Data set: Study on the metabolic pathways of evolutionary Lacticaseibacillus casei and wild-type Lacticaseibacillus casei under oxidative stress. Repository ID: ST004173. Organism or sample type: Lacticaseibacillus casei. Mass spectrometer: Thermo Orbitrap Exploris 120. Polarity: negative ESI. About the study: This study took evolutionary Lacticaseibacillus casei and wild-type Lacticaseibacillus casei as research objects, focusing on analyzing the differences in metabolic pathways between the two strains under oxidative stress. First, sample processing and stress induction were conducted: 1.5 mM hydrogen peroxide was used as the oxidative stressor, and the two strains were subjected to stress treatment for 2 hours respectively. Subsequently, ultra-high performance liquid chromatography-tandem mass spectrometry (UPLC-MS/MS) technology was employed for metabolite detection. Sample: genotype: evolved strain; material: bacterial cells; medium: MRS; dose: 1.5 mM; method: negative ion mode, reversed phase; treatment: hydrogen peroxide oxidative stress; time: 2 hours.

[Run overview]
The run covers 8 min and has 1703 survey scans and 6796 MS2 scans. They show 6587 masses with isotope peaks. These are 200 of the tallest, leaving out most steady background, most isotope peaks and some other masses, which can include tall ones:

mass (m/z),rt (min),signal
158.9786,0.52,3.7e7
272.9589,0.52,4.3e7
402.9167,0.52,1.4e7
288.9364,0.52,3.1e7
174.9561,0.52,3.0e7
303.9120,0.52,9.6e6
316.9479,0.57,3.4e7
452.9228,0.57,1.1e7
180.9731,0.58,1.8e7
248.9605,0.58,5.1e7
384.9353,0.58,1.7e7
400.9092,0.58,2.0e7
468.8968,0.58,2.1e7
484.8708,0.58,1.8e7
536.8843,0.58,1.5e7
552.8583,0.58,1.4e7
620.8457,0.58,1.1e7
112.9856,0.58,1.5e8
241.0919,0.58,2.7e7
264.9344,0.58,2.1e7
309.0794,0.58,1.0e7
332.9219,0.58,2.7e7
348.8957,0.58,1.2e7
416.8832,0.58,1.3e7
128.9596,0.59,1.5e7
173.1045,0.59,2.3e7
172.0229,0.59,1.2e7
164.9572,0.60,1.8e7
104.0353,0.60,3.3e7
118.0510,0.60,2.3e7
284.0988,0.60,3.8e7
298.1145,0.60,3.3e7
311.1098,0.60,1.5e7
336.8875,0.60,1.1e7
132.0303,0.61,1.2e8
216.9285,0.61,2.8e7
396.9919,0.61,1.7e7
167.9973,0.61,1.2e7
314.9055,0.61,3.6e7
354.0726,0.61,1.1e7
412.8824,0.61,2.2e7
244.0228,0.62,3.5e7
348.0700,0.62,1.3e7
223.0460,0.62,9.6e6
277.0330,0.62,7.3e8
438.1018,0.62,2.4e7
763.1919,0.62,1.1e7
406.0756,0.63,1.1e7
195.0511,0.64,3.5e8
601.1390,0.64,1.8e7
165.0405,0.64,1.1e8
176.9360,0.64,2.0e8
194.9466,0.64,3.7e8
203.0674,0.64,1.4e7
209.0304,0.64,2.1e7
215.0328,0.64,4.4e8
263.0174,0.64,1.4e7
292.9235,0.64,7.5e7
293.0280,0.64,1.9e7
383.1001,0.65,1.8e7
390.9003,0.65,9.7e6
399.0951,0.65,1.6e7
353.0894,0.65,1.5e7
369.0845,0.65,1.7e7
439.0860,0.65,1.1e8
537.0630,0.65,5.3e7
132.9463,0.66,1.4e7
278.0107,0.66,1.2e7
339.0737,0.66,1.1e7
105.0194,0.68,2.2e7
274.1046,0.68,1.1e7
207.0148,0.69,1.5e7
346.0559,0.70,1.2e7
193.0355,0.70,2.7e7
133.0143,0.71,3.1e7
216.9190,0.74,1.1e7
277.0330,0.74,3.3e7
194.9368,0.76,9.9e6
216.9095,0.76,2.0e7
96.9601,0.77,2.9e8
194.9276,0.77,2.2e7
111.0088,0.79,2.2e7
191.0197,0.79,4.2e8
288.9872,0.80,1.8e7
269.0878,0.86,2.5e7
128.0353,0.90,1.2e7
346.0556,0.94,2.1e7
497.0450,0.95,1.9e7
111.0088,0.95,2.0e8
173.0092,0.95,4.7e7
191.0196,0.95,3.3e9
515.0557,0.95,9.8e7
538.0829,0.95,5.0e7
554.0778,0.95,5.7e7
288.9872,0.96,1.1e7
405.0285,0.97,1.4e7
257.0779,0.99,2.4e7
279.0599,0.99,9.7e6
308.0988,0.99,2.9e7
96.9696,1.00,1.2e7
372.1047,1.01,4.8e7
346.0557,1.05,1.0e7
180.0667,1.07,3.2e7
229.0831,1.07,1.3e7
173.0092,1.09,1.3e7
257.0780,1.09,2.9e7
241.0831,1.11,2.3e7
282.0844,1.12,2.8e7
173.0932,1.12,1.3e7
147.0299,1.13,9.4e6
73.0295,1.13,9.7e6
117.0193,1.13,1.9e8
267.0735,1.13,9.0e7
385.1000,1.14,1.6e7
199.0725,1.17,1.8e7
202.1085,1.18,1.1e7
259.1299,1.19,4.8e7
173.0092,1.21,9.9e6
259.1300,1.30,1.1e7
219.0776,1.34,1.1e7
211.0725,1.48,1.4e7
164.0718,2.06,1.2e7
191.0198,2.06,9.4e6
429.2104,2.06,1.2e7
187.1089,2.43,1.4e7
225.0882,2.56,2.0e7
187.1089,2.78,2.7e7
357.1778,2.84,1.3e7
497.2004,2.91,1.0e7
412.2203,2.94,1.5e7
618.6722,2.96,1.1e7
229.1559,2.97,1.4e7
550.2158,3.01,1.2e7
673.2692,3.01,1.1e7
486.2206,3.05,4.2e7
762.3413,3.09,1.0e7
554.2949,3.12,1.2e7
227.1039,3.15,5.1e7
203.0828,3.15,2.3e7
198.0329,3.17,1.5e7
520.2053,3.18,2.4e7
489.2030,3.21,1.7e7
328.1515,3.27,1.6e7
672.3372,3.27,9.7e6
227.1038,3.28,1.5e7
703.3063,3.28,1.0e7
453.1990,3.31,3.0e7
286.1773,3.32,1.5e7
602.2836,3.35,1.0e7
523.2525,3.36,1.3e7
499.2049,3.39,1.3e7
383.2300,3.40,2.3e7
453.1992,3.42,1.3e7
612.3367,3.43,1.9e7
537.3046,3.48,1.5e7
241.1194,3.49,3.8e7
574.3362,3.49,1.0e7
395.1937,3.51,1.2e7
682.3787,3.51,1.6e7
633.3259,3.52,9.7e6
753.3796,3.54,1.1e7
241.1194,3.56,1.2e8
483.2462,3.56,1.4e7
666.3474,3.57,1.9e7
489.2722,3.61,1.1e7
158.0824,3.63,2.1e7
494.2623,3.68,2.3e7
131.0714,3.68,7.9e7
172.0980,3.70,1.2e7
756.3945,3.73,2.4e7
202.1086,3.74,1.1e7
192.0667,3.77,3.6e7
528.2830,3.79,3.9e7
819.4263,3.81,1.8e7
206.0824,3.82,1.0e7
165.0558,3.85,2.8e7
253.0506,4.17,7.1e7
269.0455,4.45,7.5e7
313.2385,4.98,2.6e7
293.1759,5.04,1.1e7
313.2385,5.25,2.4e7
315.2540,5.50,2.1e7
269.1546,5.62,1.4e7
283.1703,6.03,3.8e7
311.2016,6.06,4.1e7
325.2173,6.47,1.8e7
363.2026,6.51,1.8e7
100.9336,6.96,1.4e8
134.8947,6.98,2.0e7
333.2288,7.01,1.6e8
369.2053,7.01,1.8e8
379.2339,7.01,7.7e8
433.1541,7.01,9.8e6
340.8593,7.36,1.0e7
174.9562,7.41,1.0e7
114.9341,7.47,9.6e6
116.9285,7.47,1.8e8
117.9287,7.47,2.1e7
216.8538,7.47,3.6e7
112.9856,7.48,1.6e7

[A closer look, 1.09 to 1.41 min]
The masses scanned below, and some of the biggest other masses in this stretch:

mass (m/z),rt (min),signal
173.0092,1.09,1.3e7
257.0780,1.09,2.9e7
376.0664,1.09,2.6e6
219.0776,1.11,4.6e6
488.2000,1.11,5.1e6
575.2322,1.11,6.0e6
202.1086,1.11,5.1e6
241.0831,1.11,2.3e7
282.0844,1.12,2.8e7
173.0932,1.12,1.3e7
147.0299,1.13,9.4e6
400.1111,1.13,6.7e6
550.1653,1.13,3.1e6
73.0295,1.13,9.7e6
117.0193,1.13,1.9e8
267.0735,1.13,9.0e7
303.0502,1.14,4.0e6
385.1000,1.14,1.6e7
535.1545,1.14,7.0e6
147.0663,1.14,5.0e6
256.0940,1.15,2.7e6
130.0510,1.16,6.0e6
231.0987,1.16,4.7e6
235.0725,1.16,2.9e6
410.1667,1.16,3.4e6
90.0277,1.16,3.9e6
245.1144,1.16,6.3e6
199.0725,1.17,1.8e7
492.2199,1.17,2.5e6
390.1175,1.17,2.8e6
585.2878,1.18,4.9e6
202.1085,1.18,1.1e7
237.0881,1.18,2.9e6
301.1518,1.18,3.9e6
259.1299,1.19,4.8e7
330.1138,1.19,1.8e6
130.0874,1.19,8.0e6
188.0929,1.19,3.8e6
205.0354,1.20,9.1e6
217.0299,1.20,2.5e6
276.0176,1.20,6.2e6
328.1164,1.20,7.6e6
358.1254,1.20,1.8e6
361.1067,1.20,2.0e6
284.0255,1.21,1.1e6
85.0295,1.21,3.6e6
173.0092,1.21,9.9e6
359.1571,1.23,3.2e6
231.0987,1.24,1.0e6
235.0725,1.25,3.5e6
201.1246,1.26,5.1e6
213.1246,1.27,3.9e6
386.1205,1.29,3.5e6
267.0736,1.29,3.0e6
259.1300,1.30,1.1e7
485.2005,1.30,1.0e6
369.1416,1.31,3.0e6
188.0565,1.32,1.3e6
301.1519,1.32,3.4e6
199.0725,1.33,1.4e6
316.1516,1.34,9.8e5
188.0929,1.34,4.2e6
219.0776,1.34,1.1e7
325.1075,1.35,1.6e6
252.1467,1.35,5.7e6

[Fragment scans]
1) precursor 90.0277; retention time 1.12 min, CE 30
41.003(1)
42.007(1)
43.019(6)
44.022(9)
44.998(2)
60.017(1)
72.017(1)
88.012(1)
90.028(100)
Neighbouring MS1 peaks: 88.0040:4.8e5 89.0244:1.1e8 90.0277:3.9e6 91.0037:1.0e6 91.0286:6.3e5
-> Precursor loses H2O to 72.017, CH2O2 to 44.022. The ion is C3H5O3-. What was isolated is the M+1 isotope of that ion.

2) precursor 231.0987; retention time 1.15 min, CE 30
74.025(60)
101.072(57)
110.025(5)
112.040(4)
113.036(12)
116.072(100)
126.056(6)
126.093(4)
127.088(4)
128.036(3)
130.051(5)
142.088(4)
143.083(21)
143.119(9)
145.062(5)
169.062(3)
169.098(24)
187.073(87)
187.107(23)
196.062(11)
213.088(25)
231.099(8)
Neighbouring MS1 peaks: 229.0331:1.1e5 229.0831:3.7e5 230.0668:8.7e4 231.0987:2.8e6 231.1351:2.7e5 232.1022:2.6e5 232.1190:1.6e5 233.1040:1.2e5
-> Precursor loses H2O to 213.088, H2O + NH3 to 196.062. Fragments: 187.073 C7H11N2O4-, 116.072 C5H10NO2-, 74.025 C2H4NO2-. Likely Aspartyl-Valine, CC(C)C(NC(=O)C(N)CC(=O)O)C(=O)O or a close isomer (C9H16N2O5, [M-H]-). (p = 0.72) Likely class: Carboxylic acids and derivatives.

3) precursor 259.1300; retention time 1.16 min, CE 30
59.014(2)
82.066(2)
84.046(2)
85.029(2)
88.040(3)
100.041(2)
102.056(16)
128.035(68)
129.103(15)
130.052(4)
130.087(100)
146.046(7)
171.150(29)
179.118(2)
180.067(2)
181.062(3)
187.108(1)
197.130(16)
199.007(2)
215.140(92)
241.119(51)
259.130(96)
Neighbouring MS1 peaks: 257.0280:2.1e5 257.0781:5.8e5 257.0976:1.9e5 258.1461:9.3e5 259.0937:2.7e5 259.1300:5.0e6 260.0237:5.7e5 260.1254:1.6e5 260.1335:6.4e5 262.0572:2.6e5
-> Precursor loses H2O to 241.119, CO2 to 215.140, C5H7NO3 to 130.087. Fragments: 241.119 C11H17N2O4-, 215.140 C10H19N2O3-, 130.087 C6H12NO2-, 128.035 C5H6NO3-. [M-H]- of C11H20N2O5; a weak lead is Leu-Glu, CC(C)CC(N)C(=O)NC(CCC(=O)O)C(=O)O or something close to it. (p = 0.69).
Ranked candidates for C11H20N2O5 [M-H]-: Leu-Glu, CC(C)CC(N)C(=O)NC(CCC(=O)O)C(=O)O: 0.10; Isoleucylglutamate, CCC(C)C(N)C(=O)NC(CCC(=O)O)C(=O)O: 0.07; not listed: 0.83

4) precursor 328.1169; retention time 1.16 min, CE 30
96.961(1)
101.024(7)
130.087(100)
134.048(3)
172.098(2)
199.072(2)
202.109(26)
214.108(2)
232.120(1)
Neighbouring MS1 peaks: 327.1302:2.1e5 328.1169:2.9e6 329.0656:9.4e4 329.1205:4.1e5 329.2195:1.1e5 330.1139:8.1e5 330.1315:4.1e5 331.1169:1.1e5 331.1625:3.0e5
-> Fragments: 202.109 C9H16NO4-, 130.087 C6H12NO2-, 101.024 C4H5O3-. Tentative composition C12H23ClNO7-. (p = 0.52)

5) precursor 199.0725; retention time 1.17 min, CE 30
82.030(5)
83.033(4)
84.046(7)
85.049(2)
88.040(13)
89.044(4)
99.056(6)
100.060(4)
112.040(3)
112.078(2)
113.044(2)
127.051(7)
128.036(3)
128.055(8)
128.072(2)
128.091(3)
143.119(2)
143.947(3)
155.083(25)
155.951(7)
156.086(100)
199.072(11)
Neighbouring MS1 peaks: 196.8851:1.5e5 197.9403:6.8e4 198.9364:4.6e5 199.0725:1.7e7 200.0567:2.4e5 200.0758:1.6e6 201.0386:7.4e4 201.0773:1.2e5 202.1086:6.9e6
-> Precursor loses CO2 to 155.083. Fragment formulas: 155.083 C7H11N2O2-, 127.051 C5H7N2O2-, 99.056 C4H7N2O-, 88.040 C3H6NO2-, 84.046 C4H6NO-, 82.030 C4H4NO-. Ion C8H11N2O4-, likely [M-H]- of C8H12N2O4; structure open. Some main peaks are unassigned, so the spectrum may be mixed.

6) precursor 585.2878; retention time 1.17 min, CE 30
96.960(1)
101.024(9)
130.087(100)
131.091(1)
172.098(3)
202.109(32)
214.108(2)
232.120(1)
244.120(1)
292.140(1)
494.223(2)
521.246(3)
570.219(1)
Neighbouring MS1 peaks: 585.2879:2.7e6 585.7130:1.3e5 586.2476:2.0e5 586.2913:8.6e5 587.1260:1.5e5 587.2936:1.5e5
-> Fragment formulas: 202.109 C9H16NO4-, 130.087 C6H12NO2-. Tentative composition C24H45N2O14-. (p = 0.86).
Ranked candidates for C12H23NO7 [2M-H]-: CC(C)CC(N)C(=O)OCC(=O)C(O)C(O)C(O)CO: 0.11; CC(C)CC(NCC(=O)C(O)C(O)C(O)CO)C(=O)O: 0.03; CCC(C)C(N)C(=O)OCC(=O)C(O)C(O)C(O)CO (in silico): 0.03; not listed: 0.83

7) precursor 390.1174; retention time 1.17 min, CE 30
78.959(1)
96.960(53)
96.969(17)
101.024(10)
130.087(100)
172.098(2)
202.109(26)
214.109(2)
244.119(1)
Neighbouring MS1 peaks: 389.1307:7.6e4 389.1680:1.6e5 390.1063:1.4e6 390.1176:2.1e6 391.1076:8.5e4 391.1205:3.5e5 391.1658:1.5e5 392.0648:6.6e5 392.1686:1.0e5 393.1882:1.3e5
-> Small ions: 130.087 C6H12NO2-, 101.024 C4H5O3-. Formula: undetermined. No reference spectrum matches.

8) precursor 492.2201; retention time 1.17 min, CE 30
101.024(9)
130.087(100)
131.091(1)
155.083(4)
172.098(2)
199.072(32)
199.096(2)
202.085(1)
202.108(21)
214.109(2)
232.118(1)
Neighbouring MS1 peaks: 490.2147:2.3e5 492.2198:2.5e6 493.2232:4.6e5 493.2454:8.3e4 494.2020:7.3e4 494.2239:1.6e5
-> Peaks explained: 202.108 C9H16NO4-, 199.072 C8H11N2O4-, 130.087 C6H12NO2-. Ion C20H34N3O11-, likely [M-H]- of C20H35N3O11; structure open. (p = 0.78)

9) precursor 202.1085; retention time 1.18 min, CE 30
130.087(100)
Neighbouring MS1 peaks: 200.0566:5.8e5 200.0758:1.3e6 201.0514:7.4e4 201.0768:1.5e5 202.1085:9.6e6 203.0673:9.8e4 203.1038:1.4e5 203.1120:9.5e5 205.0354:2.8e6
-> Comes out with scan 4, which has this ion among its fragments, so it may be a piece formed before the scan. Without that clue: Ion C9H16NO4-, likely [M-H]- of C9H17NO4; structure open. This scan alone may not settle the call. (p = 0.92).
Ranked candidates for C9H17NO4 [M-H]-: 2-(2-carboxyethylamino)-4-methylpentanoic acid, CC(C)CC(NCCC(=O)O)C(=O)O: 0.09; 2-(2-carboxyethylamino)-3-methylpentanoic acid, CCC(C)C(NCCC(=O)O)C(=O)O: 0.04; not listed: 0.87

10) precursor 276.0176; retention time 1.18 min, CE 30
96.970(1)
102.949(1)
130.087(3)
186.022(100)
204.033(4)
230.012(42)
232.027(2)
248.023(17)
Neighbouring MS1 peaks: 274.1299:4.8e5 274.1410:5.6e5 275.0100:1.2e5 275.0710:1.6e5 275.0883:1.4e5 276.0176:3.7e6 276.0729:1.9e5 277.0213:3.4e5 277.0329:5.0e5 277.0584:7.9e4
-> Precursor loses CO to 248.023, CH2O2 to 230.012. Peaks explained: 230.012 C8H8NO5S-, 186.022 C7H8NO3S-. Tentative composition C9H10NO7S-. (p = 0.67)

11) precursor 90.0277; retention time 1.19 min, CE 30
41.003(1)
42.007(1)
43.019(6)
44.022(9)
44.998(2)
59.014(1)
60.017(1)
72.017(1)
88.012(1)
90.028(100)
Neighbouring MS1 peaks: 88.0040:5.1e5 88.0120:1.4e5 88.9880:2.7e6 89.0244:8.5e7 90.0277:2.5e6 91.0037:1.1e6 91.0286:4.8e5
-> Precursor loses H2O to 72.017, CH2O to 60.017, CH2O2 to 44.022. The ion is C3H5O3-. What was isolated is the M+1 isotope of that ion.

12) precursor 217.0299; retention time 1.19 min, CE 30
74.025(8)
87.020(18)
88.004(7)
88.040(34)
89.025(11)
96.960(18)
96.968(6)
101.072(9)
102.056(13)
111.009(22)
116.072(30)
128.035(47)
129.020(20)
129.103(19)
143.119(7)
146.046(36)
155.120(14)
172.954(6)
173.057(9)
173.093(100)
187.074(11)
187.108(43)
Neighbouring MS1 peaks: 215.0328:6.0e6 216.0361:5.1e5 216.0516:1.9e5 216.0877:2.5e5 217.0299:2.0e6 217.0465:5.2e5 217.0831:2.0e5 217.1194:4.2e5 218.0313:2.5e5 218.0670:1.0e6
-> Small ions: 129.020 C5H5O4-, 128.035 C5H6NO3-, 111.009 C5H3O3-, 102.056 C4H8NO2-, 88.040 C3H6NO2-. Formula: undetermined. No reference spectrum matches.

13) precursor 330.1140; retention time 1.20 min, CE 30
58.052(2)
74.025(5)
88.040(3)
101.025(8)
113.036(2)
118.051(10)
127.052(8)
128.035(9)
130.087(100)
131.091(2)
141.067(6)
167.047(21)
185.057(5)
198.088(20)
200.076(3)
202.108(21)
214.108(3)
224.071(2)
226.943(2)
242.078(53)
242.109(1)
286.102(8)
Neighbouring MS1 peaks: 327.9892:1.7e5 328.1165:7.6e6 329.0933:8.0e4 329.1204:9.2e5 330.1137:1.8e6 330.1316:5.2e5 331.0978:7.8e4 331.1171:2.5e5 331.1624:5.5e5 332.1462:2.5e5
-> Small ions: 130.087 C6H12NO2-, 128.035 C5H6NO3-, 127.052 C5H7N2O2-, 118.051 C4H8NO3-, 101.025 C4H5O3-. Formula: undetermined. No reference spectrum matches.

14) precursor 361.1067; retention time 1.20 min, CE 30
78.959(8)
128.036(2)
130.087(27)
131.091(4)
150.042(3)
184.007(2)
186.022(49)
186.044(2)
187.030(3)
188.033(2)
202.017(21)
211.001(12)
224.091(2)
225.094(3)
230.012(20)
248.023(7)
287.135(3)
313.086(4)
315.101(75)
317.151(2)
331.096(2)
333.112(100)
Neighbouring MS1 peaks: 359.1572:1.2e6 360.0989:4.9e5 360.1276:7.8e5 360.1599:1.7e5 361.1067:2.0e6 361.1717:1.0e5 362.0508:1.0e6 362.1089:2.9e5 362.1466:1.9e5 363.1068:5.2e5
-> Precursor loses CO to 333.112, CH2O2 to 315.101. Small ions: 130.087 C6H12NO2-. Formula: undetermined. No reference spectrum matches.

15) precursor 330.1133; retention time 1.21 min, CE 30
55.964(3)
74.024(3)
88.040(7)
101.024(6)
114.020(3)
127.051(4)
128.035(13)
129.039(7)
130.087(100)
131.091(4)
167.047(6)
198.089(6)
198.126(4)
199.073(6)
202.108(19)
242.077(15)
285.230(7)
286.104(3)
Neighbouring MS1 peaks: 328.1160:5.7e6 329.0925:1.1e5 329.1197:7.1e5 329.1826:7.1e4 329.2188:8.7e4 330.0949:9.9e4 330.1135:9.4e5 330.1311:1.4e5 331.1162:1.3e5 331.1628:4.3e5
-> Ranked ion formulas (unconfirmed): C13H20N3O5S-, score 0.63; C21H16NO3-, score 0.28. Top candidate: [M-H]- of C13H21N3O5S. Assuming C13H20N3O5S-: assigned product ions: 202.108 C9H16NO4-, 167.047 C7H7N2O3-, 130.087 C6H12NO2-, 129.039 C6H9OS-, 128.035 C5H6NO3-, 88.040 C3H6NO2-. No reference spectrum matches.

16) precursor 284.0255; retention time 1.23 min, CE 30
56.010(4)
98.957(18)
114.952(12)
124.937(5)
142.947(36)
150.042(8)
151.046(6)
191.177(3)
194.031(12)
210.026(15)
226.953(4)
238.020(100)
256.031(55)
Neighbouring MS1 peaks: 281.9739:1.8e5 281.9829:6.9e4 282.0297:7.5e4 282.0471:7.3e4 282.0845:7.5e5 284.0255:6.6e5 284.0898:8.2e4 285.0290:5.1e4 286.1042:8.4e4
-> Precursor loses CO to 256.031, CH2O2 to 238.020, C2H2O3 to 210.026. Formula: undetermined. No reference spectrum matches.

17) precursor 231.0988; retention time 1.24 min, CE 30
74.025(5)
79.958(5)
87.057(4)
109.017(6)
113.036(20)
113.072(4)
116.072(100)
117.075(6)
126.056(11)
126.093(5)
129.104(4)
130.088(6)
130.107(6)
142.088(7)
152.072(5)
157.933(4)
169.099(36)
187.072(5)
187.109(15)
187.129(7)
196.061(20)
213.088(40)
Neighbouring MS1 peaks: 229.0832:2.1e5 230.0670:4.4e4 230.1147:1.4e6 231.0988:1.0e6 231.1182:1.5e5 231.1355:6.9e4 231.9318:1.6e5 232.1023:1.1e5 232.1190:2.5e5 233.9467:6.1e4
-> Precursor loses H2O to 213.088, H2O + NH3 to 196.061, CO2 to 187.109. Fragment formulas: 213.088 C9H13N2O4-, 169.099 C8H13N2O2-, 116.072 C5H10NO2-, 113.036 C4H5N2O2-. Likely Aspartyl-Valine, CC(C)C(NC(=O)C(N)CC(=O)O)C(=O)O or a close isomer (C9H16N2O5, [M-H]-). (p = 0.77) Likely class: Carboxylic acids and derivatives.

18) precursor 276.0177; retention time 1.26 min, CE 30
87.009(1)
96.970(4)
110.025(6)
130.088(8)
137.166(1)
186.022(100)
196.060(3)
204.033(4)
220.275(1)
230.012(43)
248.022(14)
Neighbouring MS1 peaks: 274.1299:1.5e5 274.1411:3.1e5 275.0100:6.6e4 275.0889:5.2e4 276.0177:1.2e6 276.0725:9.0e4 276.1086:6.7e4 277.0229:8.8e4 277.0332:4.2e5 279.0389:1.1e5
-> Precursor loses CO to 248.022, CH2O2 to 230.012. Peaks explained: 230.012 C8H8NO5S-, 186.022 C7H8NO3S-, 110.025 C5H4NO2-. Tentative composition C9H10NO7S-. (p = 0.67)

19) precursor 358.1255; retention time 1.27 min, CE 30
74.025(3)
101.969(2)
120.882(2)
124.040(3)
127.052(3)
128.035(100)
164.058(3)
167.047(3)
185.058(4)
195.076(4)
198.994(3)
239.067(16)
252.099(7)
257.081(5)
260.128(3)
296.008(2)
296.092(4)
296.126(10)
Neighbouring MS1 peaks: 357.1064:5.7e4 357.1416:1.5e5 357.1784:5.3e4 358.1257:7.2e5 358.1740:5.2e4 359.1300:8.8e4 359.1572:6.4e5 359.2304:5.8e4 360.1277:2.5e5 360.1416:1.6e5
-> Ion C14H20N3O8-, likely [M-H]- of C14H21N3O8; structure open. This scan alone may not settle the call. (p = 0.91).
Ranked candidates for C14H21N3O8 [M-H]-: CC(O)C(NC(=O)C1CCC(=O)N1)C(=O)NC(CCC(=O)O)C(=O)O (in silico): 0.17; not listed: 0.83

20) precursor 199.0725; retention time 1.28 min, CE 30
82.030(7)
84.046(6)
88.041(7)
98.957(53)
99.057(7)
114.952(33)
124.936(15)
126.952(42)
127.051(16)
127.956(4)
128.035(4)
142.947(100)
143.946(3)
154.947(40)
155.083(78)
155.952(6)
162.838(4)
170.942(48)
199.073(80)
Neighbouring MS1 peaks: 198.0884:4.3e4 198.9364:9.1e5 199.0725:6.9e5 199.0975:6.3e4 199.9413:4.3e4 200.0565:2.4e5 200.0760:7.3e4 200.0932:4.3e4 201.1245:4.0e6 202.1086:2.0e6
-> Precursor loses CO2 to 155.083. The ion is C8H11N2O4-. Some main peaks are unassigned, so the spectrum may be mixed. The spectrum may be mixed.

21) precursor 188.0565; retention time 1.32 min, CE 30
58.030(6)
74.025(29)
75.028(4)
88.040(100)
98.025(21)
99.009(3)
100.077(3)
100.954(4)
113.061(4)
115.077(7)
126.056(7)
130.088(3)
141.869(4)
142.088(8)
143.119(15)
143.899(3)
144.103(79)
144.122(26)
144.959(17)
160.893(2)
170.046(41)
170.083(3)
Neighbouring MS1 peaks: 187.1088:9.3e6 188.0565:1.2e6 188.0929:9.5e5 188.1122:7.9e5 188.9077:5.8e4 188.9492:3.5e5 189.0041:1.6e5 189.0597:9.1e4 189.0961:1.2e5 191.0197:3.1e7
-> Precursor loses H2O to 170.046. Fragments: 170.046 C7H8NO4-, 126.056 C6H8NO2-, 98.025 C4H4NO2-, 88.040 C3H6NO2-, 74.025 C2H4NO2-, 58.030 C2H4NO-. Likely 4-(1-carboxyethylamino)-4-oxobutanoic acid, CC(NC(=O)CCC(=O)O)C(=O)O (C7H11NO5, [M-H]-). (p = 0.71) The spectrum may be mixed.
Ranked candidates for C7H11NO5 [M-H]-: 4-(1-carboxyethylamino)-4-oxobutanoic acid, CC(NC(=O)CCC(=O)O)C(=O)O: 0.71; not listed: 0.29

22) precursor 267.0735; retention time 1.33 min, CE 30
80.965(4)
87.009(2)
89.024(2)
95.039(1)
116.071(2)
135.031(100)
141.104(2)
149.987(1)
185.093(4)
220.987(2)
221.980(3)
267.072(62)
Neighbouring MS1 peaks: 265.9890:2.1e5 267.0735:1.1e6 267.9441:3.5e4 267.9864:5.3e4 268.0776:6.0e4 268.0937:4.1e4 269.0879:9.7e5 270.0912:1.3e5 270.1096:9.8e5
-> Precursor loses C5H8O4 to 135.031. [M-H]- of C10H12N4O5; a weak lead is Inosine, O=c1nc[nH]c2c1ncn2C1OC(CO)C(O)C1O or something close to it. (p = 0.63).
Ranked candidates for C10H12N4O5 [M-H]-: Inosine, O=c1nc[nH]c2c1ncn2C1OC(CO)C(O)C1O: 0.46; Allopurinol riboside, OCC1OC(n2ncc3c(O)ncnc32)C(O)C1O: 0.12; 2-(hydroxymethyl)-5-(7H-purin-6-yloxy)oxolane-3,4-diol, OCC1OC(Oc2ncnc3nc[nH]c23)C(O)C1O: 0.05; not listed: 0.37

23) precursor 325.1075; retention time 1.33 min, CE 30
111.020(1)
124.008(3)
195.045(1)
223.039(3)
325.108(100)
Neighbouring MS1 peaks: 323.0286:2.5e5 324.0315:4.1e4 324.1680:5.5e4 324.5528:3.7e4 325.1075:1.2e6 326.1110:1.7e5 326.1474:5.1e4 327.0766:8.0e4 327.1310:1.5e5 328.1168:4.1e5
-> Assigned ions: 223.039 C6H11N2O5S-, 195.045 C5H11N2O4S-, 124.008 C2H6NO3S-, 111.020 C4H3N2O2-. Likely CC(C)(CO)C(O)C(=O)NCCC(=O)NCCS(=O)(=O)O (C11H22N2O7S, [M-H]-). (p = 0.79).
Ranked candidates for C11H22N2O7S [M-H]-: CC(C)(CO)C(O)C(=O)NCCC(=O)NCCS(=O)(=O)O: 0.79; not listed: 0.21

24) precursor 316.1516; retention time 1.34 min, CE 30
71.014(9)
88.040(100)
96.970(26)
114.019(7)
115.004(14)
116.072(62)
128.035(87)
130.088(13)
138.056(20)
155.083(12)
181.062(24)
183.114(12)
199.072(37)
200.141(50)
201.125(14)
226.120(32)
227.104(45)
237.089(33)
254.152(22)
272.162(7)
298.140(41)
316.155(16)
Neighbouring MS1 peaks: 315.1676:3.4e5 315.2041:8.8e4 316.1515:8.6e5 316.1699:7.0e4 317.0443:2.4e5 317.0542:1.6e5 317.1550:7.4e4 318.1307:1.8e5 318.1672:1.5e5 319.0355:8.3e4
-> Peaks explained: 200.141 C9H18N3O2-, 128.035 C5H6NO3-, 116.072 C5H10NO2-, 88.040 C3H6NO2-. [M-H]- of C13H23N3O6; a weak lead is Val-Glu-Ala, CC(NC(=O)C(CCC(=O)O)NC(=O)C(N)C(C)C)C(=O)O or something close to it. (p = 0.51).
Ranked candidates for C13H23N3O6 [M-H]-: Val-Glu-Ala, CC(NC(=O)C(CCC(=O)O)NC(=O)C(N)C(C)C)C(=O)O: 0.37; not listed: 0.63

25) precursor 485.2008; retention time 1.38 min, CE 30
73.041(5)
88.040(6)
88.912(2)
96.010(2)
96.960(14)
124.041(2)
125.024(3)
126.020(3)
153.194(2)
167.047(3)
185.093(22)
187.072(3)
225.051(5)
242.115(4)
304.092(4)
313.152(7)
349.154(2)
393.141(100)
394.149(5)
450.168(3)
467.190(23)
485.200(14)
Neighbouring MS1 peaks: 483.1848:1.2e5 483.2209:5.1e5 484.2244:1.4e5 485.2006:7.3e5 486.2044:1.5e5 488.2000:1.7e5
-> Precursor loses H2O to 467.190. Small ions: 88.040 C3H6NO2-. Formula: undetermined. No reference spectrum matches.

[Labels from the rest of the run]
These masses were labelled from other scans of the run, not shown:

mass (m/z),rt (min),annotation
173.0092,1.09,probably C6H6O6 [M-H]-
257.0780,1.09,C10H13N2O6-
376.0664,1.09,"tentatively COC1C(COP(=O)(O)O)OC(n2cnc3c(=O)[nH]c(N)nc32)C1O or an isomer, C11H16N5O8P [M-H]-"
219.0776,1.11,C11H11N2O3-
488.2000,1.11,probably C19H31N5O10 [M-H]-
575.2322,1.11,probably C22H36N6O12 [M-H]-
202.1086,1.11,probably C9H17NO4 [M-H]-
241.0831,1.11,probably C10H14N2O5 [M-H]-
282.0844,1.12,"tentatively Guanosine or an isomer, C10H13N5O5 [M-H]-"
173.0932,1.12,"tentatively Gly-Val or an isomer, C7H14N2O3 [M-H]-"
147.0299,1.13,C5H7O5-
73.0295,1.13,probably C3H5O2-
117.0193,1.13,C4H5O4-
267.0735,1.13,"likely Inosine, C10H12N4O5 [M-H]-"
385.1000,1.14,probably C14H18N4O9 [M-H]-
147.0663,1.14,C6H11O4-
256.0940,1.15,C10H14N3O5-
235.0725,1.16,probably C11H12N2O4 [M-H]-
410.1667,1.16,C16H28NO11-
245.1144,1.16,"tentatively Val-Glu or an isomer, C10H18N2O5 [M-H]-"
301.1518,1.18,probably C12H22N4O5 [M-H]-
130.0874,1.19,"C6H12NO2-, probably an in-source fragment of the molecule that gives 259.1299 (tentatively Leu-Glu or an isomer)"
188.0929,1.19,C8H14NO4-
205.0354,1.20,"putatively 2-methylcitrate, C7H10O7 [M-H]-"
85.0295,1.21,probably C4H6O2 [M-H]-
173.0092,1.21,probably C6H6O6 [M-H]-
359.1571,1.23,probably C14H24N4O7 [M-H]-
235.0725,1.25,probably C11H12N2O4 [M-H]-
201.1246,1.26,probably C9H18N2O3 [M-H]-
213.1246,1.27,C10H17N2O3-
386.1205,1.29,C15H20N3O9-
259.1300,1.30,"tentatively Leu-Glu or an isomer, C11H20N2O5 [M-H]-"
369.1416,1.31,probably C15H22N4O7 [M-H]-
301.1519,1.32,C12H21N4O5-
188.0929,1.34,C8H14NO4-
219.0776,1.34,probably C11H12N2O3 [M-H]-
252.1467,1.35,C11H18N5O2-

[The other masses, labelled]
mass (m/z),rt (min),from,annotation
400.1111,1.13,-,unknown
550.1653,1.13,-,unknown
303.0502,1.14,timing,probably [M+Cl]- of the molecule that gives 267.0735 (likely Inosine)
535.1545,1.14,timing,probably [2M-H]- of the molecule that gives 267.0735 (likely Inosine)
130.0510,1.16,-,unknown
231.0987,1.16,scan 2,"likely Aspartyl-Valine or an isomer, C9H16N2O5 [M-H]-"
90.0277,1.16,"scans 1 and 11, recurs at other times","perhaps an isotope peak of C3H5O3- (perhaps background, or a peak's tail)"
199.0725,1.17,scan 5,probably C8H12N2O4 [M-H]- (the spectrum may be mixed)
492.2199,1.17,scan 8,probably C20H35N3O11 [M-H]-
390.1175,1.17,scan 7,unknown
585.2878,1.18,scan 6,tentatively C24H45N2O14-
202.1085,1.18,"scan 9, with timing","C9H16NO4-, probably an in-source fragment of the molecule that gives 328.1164 (tentatively C12H23ClNO7-)"
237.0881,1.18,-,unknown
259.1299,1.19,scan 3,"tentatively Leu-Glu or an isomer, C11H20N2O5 [M-H]-"
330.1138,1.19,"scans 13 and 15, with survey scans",probably an isotope peak of 328.1164
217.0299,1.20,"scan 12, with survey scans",probably an isotope peak of 215.0328
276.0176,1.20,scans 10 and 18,tentatively C9H10NO7S-
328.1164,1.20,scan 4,tentatively C12H23ClNO7-
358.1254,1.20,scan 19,probably C14H21N3O8 [M-H]-
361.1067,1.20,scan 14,unknown
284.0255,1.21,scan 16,unknown
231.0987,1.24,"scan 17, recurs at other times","likely Aspartyl-Valine or an isomer, C9H16N2O5 [M-H]- (perhaps background, or a peak's tail)"
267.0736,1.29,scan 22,"tentatively Inosine or an isomer, C10H12N4O5 [M-H]-"
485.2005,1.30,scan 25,unknown
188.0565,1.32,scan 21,"likely 4-(1-carboxyethylamino)-4-oxobutanoic acid, C7H11NO5 [M-H]- (the spectrum may be mixed)"
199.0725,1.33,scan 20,probably C8H11N2O4- (the spectrum may be mixed)
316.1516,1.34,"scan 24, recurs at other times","tentatively Val-Glu-Ala or an isomer, C13H23N3O6 [M-H]- (perhaps background, or a peak's tail)"
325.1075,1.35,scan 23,"likely CC(C)(CO)C(O)C(=O)NCCC(=O)NCCS(=O)(=O)O, C11H22N2O7S [M-H]-"

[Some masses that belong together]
- At 1.13 min, 3 masses probably come from one molecule, likely Inosine (C10H12N4O5): 267.0735 [M-H]-, 303.0502 [M+Cl]- and 535.1545 [2M-H]-.
- At 1.19 min, 2 masses probably come from one molecule, tentatively Leu-Glu or an isomer (C11H20N2O5): 259.1299 [M-H]- and 130.0874 fragment.